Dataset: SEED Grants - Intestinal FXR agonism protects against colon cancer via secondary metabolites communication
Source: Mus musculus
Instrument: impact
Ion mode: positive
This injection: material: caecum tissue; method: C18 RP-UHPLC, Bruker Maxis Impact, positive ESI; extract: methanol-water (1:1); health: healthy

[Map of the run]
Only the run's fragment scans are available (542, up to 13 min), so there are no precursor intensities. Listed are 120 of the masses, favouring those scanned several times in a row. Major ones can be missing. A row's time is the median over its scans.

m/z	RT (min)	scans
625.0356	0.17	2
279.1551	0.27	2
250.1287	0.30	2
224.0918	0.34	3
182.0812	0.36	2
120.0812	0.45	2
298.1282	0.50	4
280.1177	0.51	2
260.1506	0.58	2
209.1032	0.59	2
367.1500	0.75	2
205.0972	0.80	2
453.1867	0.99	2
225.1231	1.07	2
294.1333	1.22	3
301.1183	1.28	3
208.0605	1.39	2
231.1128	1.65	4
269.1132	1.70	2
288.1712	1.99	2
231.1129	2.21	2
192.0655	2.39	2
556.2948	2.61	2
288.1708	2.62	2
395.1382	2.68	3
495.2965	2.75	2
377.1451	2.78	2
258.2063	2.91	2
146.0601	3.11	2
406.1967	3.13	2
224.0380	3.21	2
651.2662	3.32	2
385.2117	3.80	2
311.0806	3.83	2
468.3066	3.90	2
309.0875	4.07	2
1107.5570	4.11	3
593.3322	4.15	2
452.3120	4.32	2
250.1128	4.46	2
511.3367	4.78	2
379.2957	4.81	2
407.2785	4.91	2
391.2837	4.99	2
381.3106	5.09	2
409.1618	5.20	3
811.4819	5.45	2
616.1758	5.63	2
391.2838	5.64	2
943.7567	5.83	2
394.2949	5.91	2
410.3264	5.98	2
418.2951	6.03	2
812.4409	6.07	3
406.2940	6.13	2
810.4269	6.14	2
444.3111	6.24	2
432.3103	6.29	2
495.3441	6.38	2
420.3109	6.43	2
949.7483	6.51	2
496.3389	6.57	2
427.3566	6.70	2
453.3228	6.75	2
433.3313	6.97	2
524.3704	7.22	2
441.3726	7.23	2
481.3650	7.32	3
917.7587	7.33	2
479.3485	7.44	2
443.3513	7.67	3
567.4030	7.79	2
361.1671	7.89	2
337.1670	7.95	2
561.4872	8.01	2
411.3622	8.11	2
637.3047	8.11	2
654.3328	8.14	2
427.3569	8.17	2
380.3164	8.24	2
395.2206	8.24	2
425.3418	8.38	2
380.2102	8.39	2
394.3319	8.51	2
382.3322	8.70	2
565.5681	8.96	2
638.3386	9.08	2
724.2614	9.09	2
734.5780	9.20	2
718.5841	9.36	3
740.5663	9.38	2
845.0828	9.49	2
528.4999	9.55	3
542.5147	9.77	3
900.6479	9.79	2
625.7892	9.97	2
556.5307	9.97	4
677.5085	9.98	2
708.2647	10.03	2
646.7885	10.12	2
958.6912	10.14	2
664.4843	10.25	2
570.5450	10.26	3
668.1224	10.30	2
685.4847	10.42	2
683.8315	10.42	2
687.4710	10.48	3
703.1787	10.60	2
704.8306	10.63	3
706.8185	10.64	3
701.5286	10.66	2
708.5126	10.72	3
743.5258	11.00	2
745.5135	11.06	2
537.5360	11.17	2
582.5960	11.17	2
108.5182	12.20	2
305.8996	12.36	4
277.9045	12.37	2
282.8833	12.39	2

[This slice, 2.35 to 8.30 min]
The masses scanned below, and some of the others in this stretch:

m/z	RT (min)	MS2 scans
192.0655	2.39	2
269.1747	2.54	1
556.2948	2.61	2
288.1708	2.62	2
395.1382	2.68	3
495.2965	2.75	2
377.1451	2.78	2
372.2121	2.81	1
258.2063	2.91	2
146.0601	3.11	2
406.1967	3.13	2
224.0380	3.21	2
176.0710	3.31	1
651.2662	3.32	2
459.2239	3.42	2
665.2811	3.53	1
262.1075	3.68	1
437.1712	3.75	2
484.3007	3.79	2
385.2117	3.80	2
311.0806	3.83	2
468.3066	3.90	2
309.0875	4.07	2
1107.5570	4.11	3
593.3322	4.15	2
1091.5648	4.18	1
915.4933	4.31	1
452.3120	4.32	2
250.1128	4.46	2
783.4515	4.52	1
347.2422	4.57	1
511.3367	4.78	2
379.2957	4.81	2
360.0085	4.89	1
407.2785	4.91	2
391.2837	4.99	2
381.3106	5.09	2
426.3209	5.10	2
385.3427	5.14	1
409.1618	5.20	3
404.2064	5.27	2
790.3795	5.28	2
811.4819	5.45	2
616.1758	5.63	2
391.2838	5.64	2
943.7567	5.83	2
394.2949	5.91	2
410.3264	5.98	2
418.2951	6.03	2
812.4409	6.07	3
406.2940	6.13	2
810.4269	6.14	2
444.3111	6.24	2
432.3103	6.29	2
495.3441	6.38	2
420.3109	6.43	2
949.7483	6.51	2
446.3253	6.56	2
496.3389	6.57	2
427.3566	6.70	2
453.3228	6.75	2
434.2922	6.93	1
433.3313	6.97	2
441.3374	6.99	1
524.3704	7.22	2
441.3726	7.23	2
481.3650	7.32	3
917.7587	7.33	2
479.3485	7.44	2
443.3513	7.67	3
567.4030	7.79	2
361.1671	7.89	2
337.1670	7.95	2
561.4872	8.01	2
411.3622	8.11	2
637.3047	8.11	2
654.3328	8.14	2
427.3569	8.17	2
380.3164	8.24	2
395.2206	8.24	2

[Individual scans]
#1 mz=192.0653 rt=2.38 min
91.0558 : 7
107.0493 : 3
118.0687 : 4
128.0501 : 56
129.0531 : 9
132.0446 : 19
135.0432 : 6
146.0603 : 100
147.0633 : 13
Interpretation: (2-oxo-2,3-dihydro-1H-indol-3-yl)acetic acid, C10H9NO3, [M+H]+, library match (level 2). SMILES O=C(O)CC1C(O)=Nc2ccccc21 The spectrum does not separate it from 2-oxo-1,2,3,4-tetrahydroquinoline-4-carboxylic acid (O=C1CC(C(=O)O)c2ccccc2N1).
Assigned peaks: 128.0501 = C9H6N+; 132.0446 = C8H6NO+; 146.0603 = C9H8NO+

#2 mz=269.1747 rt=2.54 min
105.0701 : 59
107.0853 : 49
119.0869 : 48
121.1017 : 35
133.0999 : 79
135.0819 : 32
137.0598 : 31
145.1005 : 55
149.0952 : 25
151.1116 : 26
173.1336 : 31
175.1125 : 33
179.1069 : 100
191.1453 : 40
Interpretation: Ion formula C15H25O4+; adduct and structure open. (p = 1.00). Class: Prenol lipids.
Chance of each structure for C15H24O4 [M+H]+: Deoxydihydro-artemisinin, CC1CCC2C(C)C(O)OC3OC4(C)CCC1C32O4, p=0.06; CC1CCC2C(C)COC3OC4(C)CCC1C32OO4, p=0.04; something else, p=0.90
Assigned peaks: 105.0701 = C8H9+; 107.0853 = C8H11+; 121.1017 = C9H13+; 137.0598 = C8H9O2+; 145.1005 = C11H13+; 149.0952 = C10H13O+; 151.1116 = C10H15O+; 175.1125 = C12H15O+; 179.1069 = C11H15O2+

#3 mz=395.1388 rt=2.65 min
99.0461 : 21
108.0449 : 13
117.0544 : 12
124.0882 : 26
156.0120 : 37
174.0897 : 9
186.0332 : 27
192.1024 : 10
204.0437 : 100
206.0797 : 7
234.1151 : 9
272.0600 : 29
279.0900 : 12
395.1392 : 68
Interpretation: Likely formula C17H22N4O5S ([M+H]+, ion C17H23N4O5S+). (p = 0.90). Class: Benzene and substituted derivatives.
Chance of each structure for C17H22N4O5S [M+H]+: Cc1cc(C)nc(NS(=O)(=O)c2ccc(NC3CC(O)C(CO)O3)cc2)n1 (in silico), p=0.17; something else, p=0.83
Assigned peaks: 108.0449 = C6H6NO+; 117.0544 = C5H9O3+; 156.0120 = C6H6NO2S+; 192.1024 = C11H14NO2+; 272.0600 = C11H14NO5S+; 279.0900 = C12H15N4O2S+; 395.1392 = precursor

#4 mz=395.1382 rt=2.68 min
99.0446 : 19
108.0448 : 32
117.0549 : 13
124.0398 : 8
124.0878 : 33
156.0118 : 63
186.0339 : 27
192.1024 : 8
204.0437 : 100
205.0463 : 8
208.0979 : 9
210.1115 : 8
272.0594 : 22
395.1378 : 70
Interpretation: Likely formula C17H22N4O5S ([M+H]+, ion C17H23N4O5S+). (p = 0.94). Class: Benzene and substituted derivatives.
Chance of each structure for C17H22N4O5S [M+H]+: Cc1cc(C)nc(NS(=O)(=O)c2ccc(NC3CC(O)C(CO)O3)cc2)n1 (in silico), p=0.17; something else, p=0.83
Assigned peaks: 99.0446 = C5H7O2+; 108.0448 = C6H6NO+; 117.0549 = C5H9O3+; 124.0398 = C6H6NO2+; 124.0878 = C6H10N3+; 156.0118 = C6H6NO2S+; 192.1024 = C11H14NO2+; 272.0594 = C11H14NO5S+; 395.1378 = precursor

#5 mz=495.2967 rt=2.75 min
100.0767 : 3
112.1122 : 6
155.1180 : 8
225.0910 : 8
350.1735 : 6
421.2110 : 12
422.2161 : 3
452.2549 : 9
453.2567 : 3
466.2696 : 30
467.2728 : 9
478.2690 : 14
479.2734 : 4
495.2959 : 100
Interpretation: Likely formula C28H38N4O4 ([M+H]+, ion C28H39N4O4+). (p = 0.95).
Chance of each structure for C28H38N4O4 [M+H]+: O=C1CC2NCCCNCCCCN(CCCN1)C(=O)CCc1ccc(O)c(c1)Oc1ccc2cc1 (in silico), p=0.14; O=C1CC2NCCCNCCCCN(CCCN1)C(=O)C(Cc1ccc(O)cc1)c1cc2ccc1O (in silico), p=0.03; something else, p=0.83
Assigned peaks: 100.0767 = C5H10NO+; 112.1122 = C7H14N+; 155.1180 = C8H15N2O+; 225.0910 = C15H13O2+; 421.2110 = C25H29N2O4+; 452.2549 = C26H34N3O4+; 466.2696 = C27H36N3O4+; 478.2690 = C28H36N3O4+; 495.2959 = precursor

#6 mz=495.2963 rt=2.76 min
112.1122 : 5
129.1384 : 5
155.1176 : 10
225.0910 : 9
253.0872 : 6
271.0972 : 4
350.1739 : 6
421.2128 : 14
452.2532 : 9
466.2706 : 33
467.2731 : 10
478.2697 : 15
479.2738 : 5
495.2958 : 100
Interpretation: Likely formula C28H38N4O4 ([M+H]+, ion C28H39N4O4+). (p = 0.95). Class: Macrolactams.
Chance of each structure for C28H38N4O4 [M+H]+: O=C1CC2NCCCNCCCCN(CCCN1)C(=O)CCc1ccc(O)c(c1)Oc1ccc2cc1 (in silico), p=0.18; something else, p=0.82
Assigned peaks: 112.1122 = C7H14N+; 129.1384 = C7H17N2+; 155.1176 = C8H15N2O+; 225.0910 = C15H13O2+; 253.0872 = C16H13O3+; 421.2128 = C25H29N2O4+; 452.2532 = C26H34N3O4+; 466.2706 = C27H36N3O4+; 478.2697 = C28H36N3O4+; 495.2958 = precursor

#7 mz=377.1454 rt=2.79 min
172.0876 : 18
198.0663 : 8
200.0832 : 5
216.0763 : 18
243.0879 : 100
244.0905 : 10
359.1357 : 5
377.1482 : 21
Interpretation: Tentative: Riboflavin (C17H20N4O6, [M+H]+), c1c(C)c(C)cc2c1nc1c(=O)[nH]c(=O)nc-1n2CC(O)C(O)C(O)CO, or a close isomer. Class: Organoheterocyclic compounds > Pteridines and derivatives.
Assigned peaks: 172.0876 = C10H10N3+; 198.0663 = C11H8N3O+; 243.0879 = C12H11N4O2+; 359.1357 = C17H19N4O5+; 377.1482 = precursor

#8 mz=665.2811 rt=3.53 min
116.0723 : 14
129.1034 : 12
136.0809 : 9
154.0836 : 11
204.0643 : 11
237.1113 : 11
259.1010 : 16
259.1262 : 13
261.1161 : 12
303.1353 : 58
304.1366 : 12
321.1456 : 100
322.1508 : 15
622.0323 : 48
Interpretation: Not annotated.

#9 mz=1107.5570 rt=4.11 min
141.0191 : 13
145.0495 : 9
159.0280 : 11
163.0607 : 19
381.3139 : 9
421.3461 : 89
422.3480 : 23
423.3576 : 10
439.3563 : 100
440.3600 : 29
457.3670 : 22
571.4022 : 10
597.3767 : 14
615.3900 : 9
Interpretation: C53H86O24, [M+H]+: CC1(C)CC2C3=CCC4C5(C)CCC(OC6OC(C(=O)O)C(O)C(O)C6OC6OC(CO)C(O)C(O)C6O)C(C)(CO)C5CCC4(C)C3(C)CCC2(C)C(OC2OCC(O)C(OC3OC(CO)C(O)C(O)C3O)C2O)C1O or an isomer (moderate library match).
Assigned peaks: 141.0191 = C6H5O4+; 145.0495 = C6H9O4+; 159.0280 = C6H7O5+; 163.0607 = C6H11O5+; 381.3139 = C27H41O+; 421.3461 = C30H45O+; 439.3563 = C30H47O2+; 457.3670 = C30H49O3+; 615.3900 = C36H55O8+

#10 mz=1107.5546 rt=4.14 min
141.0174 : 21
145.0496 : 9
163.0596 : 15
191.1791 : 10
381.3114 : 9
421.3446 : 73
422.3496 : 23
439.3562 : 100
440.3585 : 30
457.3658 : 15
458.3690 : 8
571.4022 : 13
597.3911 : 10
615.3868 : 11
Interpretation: C53H86O24, [M+H]+: CC1(C)CC2C3=CCC4C5(C)CCC(OC6OC(C(=O)O)C(O)C(O)C6OC6OC(CO)C(O)C(O)C6O)C(C)(CO)C5CCC4(C)C3(C)CCC2(C)C(OC2OCC(O)C(OC3OC(CO)C(O)C(O)C3O)C2O)C1O or an isomer (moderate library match).
Assigned peaks: 141.0174 = C6H5O4+; 145.0496 = C6H9O4+; 163.0596 = C6H11O5+; 191.1791 = C14H23+; 421.3446 = C30H45O+; 439.3562 = C30H47O2+; 457.3658 = C30H49O3+; 615.3868 = C36H55O8+

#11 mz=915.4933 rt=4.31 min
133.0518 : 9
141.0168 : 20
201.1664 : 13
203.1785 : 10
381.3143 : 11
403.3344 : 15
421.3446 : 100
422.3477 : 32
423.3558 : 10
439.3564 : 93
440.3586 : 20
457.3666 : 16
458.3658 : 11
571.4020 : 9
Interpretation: Likely formula C46H74O18 ([M+H]+, ion C46H75O18+). (p = 0.96).
Assigned peaks: 203.1785 = C15H23+; 381.3143 = C27H41O+; 403.3344 = C30H43+; 421.3446 = C30H45O+; 439.3564 = C30H47O2+; 457.3666 = C30H49O3+; 571.4020 = C35H55O6+

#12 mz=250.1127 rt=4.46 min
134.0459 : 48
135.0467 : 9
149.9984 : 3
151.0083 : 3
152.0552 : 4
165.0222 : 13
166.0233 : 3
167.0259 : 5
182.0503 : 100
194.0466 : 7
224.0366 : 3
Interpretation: Likely formula C11H15N5S ([M+H]+, ion C11H16N5S+). (p = 0.97). Class: Imidazopyrimidines.
Chance of each structure for C11H15N5S [M+H]+: N-(3-methylbut-2-enyl)-2-methylsulfanyl-7H-purin-6-amine, CSc1nc(NCC=C(C)C)c2[nH]cnc2n1, p=0.34; something else, p=0.66
Assigned peaks: 134.0459 = C5H4N5+; 165.0222 = C6H5N4S+; 182.0503 = C6H8N5S+

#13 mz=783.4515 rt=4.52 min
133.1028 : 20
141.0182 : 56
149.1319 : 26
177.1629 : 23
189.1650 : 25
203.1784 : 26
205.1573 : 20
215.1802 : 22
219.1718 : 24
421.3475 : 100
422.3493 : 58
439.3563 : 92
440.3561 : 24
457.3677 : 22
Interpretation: Likely formula C41H66O14 ([M+H]+, ion C41H67O14+). (p = 0.92).
Assigned peaks: 141.0182 = C6H5O4+; 149.1319 = C11H17+; 177.1629 = C13H21+; 215.1802 = C16H23+; 421.3475 = C30H45O+; 439.3563 = C30H47O2+; 457.3677 = C30H49O3+

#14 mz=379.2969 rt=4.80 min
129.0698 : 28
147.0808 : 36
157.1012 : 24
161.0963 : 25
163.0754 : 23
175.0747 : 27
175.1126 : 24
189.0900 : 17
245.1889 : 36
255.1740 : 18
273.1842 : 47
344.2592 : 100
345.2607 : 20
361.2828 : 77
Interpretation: Tentative composition C22H39N2O3+. (p = 0.54).
Assigned peaks: 129.0698 = C10H9+; 147.0808 = C10H11O+; 157.1012 = C12H13+; 161.0963 = C11H13O+; 163.0754 = C10H11O2+; 175.0747 = C11H11O2+; 175.1126 = C12H15O+; 245.1889 = C17H25O+; 344.2592 = C22H34NO2+

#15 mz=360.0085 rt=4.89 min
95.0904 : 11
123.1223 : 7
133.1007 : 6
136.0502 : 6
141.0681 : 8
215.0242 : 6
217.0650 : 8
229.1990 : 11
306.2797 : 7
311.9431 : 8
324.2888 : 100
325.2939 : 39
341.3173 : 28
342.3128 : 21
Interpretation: Small ions: 133.1007 C10H13+.

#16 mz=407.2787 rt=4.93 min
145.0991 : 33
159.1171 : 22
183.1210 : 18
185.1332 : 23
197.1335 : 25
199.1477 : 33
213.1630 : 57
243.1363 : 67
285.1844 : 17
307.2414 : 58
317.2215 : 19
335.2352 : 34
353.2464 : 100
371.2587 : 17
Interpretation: Ion formula C24H39O5+; adduct and structure open. A better scan would help confirm this.

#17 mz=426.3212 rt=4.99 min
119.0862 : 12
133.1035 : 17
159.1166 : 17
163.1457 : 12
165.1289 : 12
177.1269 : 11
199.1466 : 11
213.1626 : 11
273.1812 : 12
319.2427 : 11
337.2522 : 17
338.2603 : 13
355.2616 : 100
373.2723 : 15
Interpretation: Tentatively cholic acid, CC(CCC(=O)O)C1CCC2C3C(O)CC4CC(O)CCC4(C)C3CC(O)C12C or a related isomer (C24H40O5, [M+NH4]+). (p = 0.64). Class: Steroids and steroid derivatives.
Assigned peaks: 119.0862 = C9H11+; 159.1166 = C12H15+; 177.1269 = C12H17O+; 337.2522 = C24H33O+; 338.2603 = C24H34O+•; 355.2616 = C24H35O2+; 373.2723 = C24H37O3+

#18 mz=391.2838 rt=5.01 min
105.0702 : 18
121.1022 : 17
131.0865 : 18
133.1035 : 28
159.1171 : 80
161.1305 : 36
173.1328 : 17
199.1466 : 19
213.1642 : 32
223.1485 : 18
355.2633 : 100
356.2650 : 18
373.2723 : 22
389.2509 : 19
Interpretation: Ion formula C24H39O4+; adduct and structure open. (p = 1.00). Class: Steroids and steroid derivatives.
Chance of each structure for C24H38O4 [M+H]+: CC(CCC(=O)O)C1CCC2C3CC(=O)C4CC(O)CCC4(C)C3CCC12C, p=0.04; 3a,7k-chenodeoxy-cholic-acid, CC(CCC(=O)O)C1CCC2C3C(=O)CC4CC(O)CCC4(C)C3CCC12C, p=0.04; 12alpha-hydroxy-3-oxo-5beta-cholan-24-oate, CC(CCC(=O)O)C1CCC2C3CCC4CC(=O)CCC4(C)C3CC(O)C12C, p=0.03; something else, p=0.89
Assigned peaks: 105.0702 = C8H9+; 131.0865 = C10H11+; 159.1171 = C12H15+; 173.1328 = C13H17+; 213.1642 = C16H21+; 355.2633 = C24H35O2+; 373.2723 = C24H37O3+

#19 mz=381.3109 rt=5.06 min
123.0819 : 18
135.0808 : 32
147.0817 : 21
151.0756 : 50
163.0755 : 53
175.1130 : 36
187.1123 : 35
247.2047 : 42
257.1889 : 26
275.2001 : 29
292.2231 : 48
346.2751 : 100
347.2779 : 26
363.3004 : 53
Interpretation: Tentative composition C22H41N2O3+. (p = 0.55).
Assigned peaks: 135.0808 = C9H11O+; 151.0756 = C9H11O2+; 163.0755 = C10H11O2+; 187.1123 = C13H15O+; 247.2047 = C17H27O+; 346.2751 = C22H36NO2+; 363.3004 = C22H39N2O2+

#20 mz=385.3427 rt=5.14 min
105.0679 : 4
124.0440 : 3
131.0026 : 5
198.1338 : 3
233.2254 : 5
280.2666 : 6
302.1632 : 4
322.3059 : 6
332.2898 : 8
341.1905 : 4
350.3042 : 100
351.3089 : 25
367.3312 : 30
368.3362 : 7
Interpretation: Ion formula C22H45N2O3+; adduct and structure open. (p = 0.92).
Assigned peaks: 350.3042 = C22H40NO2+; 367.3312 = C22H43N2O2+

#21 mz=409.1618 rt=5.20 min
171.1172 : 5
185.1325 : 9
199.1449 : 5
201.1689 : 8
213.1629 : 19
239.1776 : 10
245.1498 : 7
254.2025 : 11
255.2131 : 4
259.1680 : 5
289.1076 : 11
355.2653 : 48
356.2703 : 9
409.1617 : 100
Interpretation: Tentative composition C22H26NaO6+.

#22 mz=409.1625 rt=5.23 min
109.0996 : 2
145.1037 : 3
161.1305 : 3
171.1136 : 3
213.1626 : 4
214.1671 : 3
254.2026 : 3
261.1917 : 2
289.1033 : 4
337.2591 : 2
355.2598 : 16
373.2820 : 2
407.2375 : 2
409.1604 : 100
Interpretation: Tentative composition C22H26NaO6+.

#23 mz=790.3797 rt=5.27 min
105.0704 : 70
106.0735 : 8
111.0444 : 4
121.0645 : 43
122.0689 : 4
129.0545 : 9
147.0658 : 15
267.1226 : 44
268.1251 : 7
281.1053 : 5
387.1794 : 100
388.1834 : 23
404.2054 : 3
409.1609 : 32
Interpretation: Tentative composition C44H56NO12+. Another ion of the same compound would help confirm this. (p = 0.74).
Assigned peaks: 105.0704 = C8H9+; 111.0444 = C6H7O2+; 121.0645 = C8H9O+; 129.0545 = C6H9O3+; 147.0658 = C6H11O4+; 267.1226 = C14H19O5+; 387.1794 = C22H27O6+

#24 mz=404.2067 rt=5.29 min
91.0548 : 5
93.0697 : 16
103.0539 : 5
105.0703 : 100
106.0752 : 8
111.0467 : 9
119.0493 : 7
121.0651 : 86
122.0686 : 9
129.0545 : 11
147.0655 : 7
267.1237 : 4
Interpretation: Likely formula C22H26O6 ([M+NH4]+, ion C22H30NO6+). (p = 0.98).
Chance of each structure for C22H26O6 [M+NH4]+: Cc1ccc(C2OC3COC(c4ccc(C)cc4)OC3C(C(O)CO)O2)cc1, p=0.46; Cc1ccc(C2OCC(C(O)C(O)C3COC(c4ccc(C)cc4)O3)O2)cc1, p=0.08; Cc1ccccc1C1OC2COC(c3ccccc3C)OC2C(C(O)CO)O1, p=0.05; Cc1ccc(C2OCC(C3OC(c4ccc(C)cc4)OC3C(O)CO)O2)cc1, p=0.05; something else, p=0.36
Assigned peaks: 91.0548 = C7H7+; 93.0697 = C7H9+; 103.0539 = C8H7+; 105.0703 = C8H9+; 119.0493 = C8H7O+; 121.0651 = C8H9O+; 129.0545 = C6H9O3+; 147.0655 = C6H11O4+; 267.1237 = C14H19O5+

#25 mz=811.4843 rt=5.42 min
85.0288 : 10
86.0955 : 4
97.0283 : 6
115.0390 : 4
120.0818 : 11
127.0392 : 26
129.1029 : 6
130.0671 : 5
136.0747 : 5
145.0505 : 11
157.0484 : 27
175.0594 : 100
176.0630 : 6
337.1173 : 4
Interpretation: Small ions: 129.1029 C6H13N2O+, 127.0392 C6H7O3+, 97.0283 C5H5O2+, 85.0288 C4H5O2+.

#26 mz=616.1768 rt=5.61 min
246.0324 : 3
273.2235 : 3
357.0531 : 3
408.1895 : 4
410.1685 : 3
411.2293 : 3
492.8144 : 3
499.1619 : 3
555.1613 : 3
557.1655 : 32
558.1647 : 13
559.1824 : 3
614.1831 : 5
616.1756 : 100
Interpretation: Not annotated.

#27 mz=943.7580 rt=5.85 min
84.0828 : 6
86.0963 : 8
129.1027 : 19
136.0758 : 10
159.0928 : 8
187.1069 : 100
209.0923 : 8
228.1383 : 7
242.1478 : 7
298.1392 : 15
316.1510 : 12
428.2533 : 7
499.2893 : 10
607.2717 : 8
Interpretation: Small ions: 136.0758 C8H10NO+, 129.1027 C6H13N2O+, 86.0963 C5H12N+.

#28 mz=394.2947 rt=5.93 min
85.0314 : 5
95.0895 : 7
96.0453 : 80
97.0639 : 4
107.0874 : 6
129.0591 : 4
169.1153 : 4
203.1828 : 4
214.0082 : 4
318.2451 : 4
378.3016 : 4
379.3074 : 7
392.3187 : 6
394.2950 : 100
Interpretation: Tentative composition C23H40NO4+. A better scan would help confirm this. (p = 0.78).
Assigned peaks: 96.0453 = C5H6NO+; 97.0639 = C6H9O+; 394.2950 = precursor

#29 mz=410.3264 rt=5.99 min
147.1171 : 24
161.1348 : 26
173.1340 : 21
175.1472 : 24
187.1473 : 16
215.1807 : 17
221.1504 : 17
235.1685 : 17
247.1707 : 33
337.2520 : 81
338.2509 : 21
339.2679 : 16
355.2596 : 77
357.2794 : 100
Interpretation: [M+NH4]+ of C24H40O4; probably Deoxycholic acid, CC(CCC(=O)O)C1CCC2C3CCC4CC(O)CCC4(C)C3CC(O)C12C or a near isomer. Some main peaks are unassigned, so the spectrum may be mixed.

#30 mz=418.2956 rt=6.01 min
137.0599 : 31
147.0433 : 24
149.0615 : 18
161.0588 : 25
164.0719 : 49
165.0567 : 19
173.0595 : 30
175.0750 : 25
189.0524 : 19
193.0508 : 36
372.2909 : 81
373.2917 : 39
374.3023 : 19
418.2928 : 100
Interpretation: Neutral losses: CH2O2 to 372.2909.

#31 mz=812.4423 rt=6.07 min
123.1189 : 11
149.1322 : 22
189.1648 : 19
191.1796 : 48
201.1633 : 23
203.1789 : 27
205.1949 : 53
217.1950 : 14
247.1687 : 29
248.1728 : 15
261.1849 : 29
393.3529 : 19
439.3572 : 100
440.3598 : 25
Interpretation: Tentatively Betavulgaroside IV, CC1(C)CCC2(C(=O)O)CCC3(C)C(=CCC4C5(C)CCC(OC6OC(C(=O)O)C(O)C(OC(OCC(=O)O)C(O)C(=O)O)C6O)C(C)(C)C5CCC43C)C2C1 or a related isomer (C41H62O15, [M+NH4]+). (p = 0.50). Class: Prenol lipids.
Chance of each structure for C41H62O15 [M+NH4]+: Betavulgaroside IV, CC1(C)CCC2(C(=O)O)CCC3(C)C(=CCC4C5(C)CCC(OC6OC(C(=O)O)C(O)C(OC(OCC(=O)O)C(O)C(=O)O)C6O)C(C)(C)C5CCC43C)C2C1, p=0.43; CC1C(OC2OC(C(=O)O)C(O)C(O)C2OC2OC(C(=O)O)C(O)C(O)C2O)CCC2(C)C1CCC1(C)C2CC=C2C3CC(C)(C(=O)O)CCC3(C)CCC21C, p=0.07; something else, p=0.50
Assigned peaks: 149.1322 = C11H17+; 189.1648 = C14H21+; 191.1796 = C14H23+; 201.1633 = C15H21+; 203.1789 = C15H23+; 205.1949 = C15H25+; 217.1950 = C16H25+; 247.1687 = C16H23O2+; 261.1849 = C17H25O2+; 393.3529 = C29H45+; 439.3572 = C30H47O2+

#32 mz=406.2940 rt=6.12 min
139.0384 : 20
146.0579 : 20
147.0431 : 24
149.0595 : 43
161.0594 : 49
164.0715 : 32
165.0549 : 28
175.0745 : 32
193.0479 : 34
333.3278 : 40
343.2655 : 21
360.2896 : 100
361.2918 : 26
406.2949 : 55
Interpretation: Tentative composition C24H40NO4+. A better scan would help confirm this. (p = 0.69).
Assigned peaks: 139.0384 = C7H7O3+; 147.0431 = C9H7O2+; 149.0595 = C9H9O2+; 161.0594 = C10H9O2+; 164.0715 = C9H10NO2+; 165.0549 = C9H9O3+; 175.0745 = C11H11O2+; 360.2896 = C23H38NO2+; 406.2949 = precursor

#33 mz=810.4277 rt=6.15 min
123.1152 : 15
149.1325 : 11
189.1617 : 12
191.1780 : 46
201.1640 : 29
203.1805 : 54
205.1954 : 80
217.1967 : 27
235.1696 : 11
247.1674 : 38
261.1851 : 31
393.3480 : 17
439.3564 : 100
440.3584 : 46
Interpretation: Likely formula C41H60O15 ([M+NH4]+, ion C41H64NO15+). A better scan would help confirm this. (p = 0.71).
Chance of each structure for C41H60O15 [M+NH4]+: Betavulgaroside II, CC1(C)CCC2(C(=O)O)CCC3(C)C(=CCC4C5(C)CCC(OC6OC(C(=O)O)C7OC(O)(C(=O)O)C(OCC(=O)O)OC7C6O)C(C)(C)C5CCC43C)C2C1, p=0.22; C=C1CCC2(C(=O)O)CCC3(C)C(=CCC4C5(C)CCC(OC6OC(C(=O)O)C(O)C(O)C6OC6OC(C(=O)O)C(O)C(O)C6O)C(C)(C)C5CCC43C)C2C1 (in silico), p=0.03; something else, p=0.75
Assigned peaks: 149.1325 = C11H17+; 201.1640 = C15H21+; 205.1954 = C15H25+; 235.1696 = C15H23O2+; 261.1851 = C17H25O2+; 439.3564 = C30H47O2+

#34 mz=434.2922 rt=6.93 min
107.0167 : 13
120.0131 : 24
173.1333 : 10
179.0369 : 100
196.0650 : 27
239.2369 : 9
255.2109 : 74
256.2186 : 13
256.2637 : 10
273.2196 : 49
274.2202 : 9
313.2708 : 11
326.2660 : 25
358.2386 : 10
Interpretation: Ion formula C22H44NO5S+; adduct and structure open. (p = 0.96). Class: Carboxylic acids and derivatives.
Assigned peaks: 107.0167 = C3H7O2S+; 173.1333 = C13H17+; 179.0369 = C6H11O4S+; 239.2369 = C16H31O+; 255.2109 = C19H27+; 256.2186 = C19H28+•; 256.2637 = C16H34NO+

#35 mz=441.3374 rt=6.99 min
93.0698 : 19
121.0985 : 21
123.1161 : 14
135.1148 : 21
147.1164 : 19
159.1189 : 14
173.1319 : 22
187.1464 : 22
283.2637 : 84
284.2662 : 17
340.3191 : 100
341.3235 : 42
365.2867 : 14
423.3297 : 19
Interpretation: Tentative composition C29H45O3+. A better scan would help confirm this.

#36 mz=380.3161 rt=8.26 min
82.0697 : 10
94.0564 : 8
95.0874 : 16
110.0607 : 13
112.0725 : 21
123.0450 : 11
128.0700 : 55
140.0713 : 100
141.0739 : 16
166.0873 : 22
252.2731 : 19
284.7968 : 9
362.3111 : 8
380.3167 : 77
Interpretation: Ion formula C23H42NO3+; adduct and structure open. (p = 0.99).
Assigned peaks: 110.0607 = C6H8NO+; 123.0450 = C7H7O2+; 128.0700 = C6H10NO2+; 140.0713 = C7H10NO2+; 380.3167 = precursor

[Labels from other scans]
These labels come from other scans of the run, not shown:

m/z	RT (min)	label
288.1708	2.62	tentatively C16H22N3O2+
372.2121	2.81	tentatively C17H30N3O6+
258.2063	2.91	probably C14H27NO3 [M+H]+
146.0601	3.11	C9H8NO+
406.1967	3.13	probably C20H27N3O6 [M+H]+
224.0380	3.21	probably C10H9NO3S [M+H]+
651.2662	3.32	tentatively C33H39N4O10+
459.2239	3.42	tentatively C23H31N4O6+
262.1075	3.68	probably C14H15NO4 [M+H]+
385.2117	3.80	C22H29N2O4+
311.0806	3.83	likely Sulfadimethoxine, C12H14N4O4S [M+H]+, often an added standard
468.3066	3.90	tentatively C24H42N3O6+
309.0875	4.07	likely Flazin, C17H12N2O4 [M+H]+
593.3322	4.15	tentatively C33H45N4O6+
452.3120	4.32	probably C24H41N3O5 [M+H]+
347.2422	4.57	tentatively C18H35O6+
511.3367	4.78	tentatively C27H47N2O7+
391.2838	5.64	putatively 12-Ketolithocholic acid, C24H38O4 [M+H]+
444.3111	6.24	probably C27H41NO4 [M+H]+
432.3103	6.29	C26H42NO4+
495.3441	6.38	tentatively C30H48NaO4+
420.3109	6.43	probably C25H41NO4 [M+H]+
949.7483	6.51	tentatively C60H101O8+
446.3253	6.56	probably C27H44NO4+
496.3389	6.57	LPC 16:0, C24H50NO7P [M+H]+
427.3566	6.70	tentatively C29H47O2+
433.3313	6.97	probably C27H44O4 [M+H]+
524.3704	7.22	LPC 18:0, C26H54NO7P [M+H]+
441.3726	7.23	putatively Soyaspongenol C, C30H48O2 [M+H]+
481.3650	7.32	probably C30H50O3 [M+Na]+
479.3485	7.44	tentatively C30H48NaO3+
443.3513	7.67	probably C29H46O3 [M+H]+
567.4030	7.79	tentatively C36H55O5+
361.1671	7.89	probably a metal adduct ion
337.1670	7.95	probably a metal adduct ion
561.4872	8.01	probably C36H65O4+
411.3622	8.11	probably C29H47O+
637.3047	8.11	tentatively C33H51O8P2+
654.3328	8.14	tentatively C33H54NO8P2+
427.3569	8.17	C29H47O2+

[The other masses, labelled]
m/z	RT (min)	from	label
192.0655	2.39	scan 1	putatively (2-oxo-2,3-dihydro-1H-indol-3-yl)acetic acid or an isomer, C10H9NO3 [M+H]+
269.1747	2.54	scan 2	C15H25O4+
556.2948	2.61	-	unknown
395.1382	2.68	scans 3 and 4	probably C17H22N4O5S [M+H]+
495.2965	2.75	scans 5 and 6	probably C28H38N4O4 [M+H]+
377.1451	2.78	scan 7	tentatively Riboflavin or an isomer, C17H20N4O6 [M+H]+
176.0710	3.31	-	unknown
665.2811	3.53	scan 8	unknown
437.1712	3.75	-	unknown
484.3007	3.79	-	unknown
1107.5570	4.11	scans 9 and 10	tentatively CC1(C)CC2C3=CCC4C5(C)CCC(OC6OC(C(=O)O)C(O)C(O)C6OC6OC(CO)C(O)C(O)C6O)C(C)(CO)C5CCC4(C)C3(C)CCC2(C)C(OC2OCC(O)C(OC3OC(CO)C(O)C(O)C3O)C2O)C1O or an isomer, C53H86O24 [M+H]+
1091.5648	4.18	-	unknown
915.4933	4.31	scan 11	probably C46H74O18 [M+H]+
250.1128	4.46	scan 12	probably C11H15N5S [M+H]+
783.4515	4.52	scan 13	probably C41H66O14 [M+H]+
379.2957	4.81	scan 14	tentatively C22H39N2O3+
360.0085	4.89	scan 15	unknown
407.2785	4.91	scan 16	probably C24H39O5+
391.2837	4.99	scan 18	C24H39O4+
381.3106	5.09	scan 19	tentatively C22H41N2O3+
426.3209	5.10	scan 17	tentatively cholic acid or an isomer, C24H40O5 [M+NH4]+
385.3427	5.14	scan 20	C22H45N2O3+
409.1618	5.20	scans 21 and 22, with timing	probably [M+Na]+ of the molecule that gives 404.2064 (C22H26O6)
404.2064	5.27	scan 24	probably C22H26O6 [M+NH4]+
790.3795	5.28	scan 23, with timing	probably [2M+NH4]+ of the molecule that gives 404.2064 (C22H26O6)
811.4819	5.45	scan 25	unknown
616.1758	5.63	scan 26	unknown
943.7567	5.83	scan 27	unknown
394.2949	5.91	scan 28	tentatively C23H40NO4+
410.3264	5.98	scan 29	likely Deoxycholic acid or an isomer, C24H40O4 [M+NH4]+ (the spectrum may be mixed)
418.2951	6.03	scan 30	unknown
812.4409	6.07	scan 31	tentatively Betavulgaroside IV or an isomer, C41H62O15 [M+NH4]+
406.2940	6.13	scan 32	tentatively C24H40NO4+
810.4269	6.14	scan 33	probably C41H60O15 [M+NH4]+
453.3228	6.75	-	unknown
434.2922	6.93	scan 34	C22H44NO5S+
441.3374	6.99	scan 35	tentatively C29H45O3+
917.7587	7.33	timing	probably [2M+H]+ of the molecule that gives 481.3650 (C30H50O3)
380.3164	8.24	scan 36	C23H42NO3+
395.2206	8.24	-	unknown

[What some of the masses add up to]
- At 5.27 min, 3 masses probably come from one molecule, C22H26O6: 404.2064 [M+NH4]+, 409.1618 [M+Na]+ and 790.3795 [2M+NH4]+.
- At 7.32 min, 2 masses probably come from one molecule, C30H50O3: 481.3650 [M+Na]+ and 917.7587 [2M+H]+.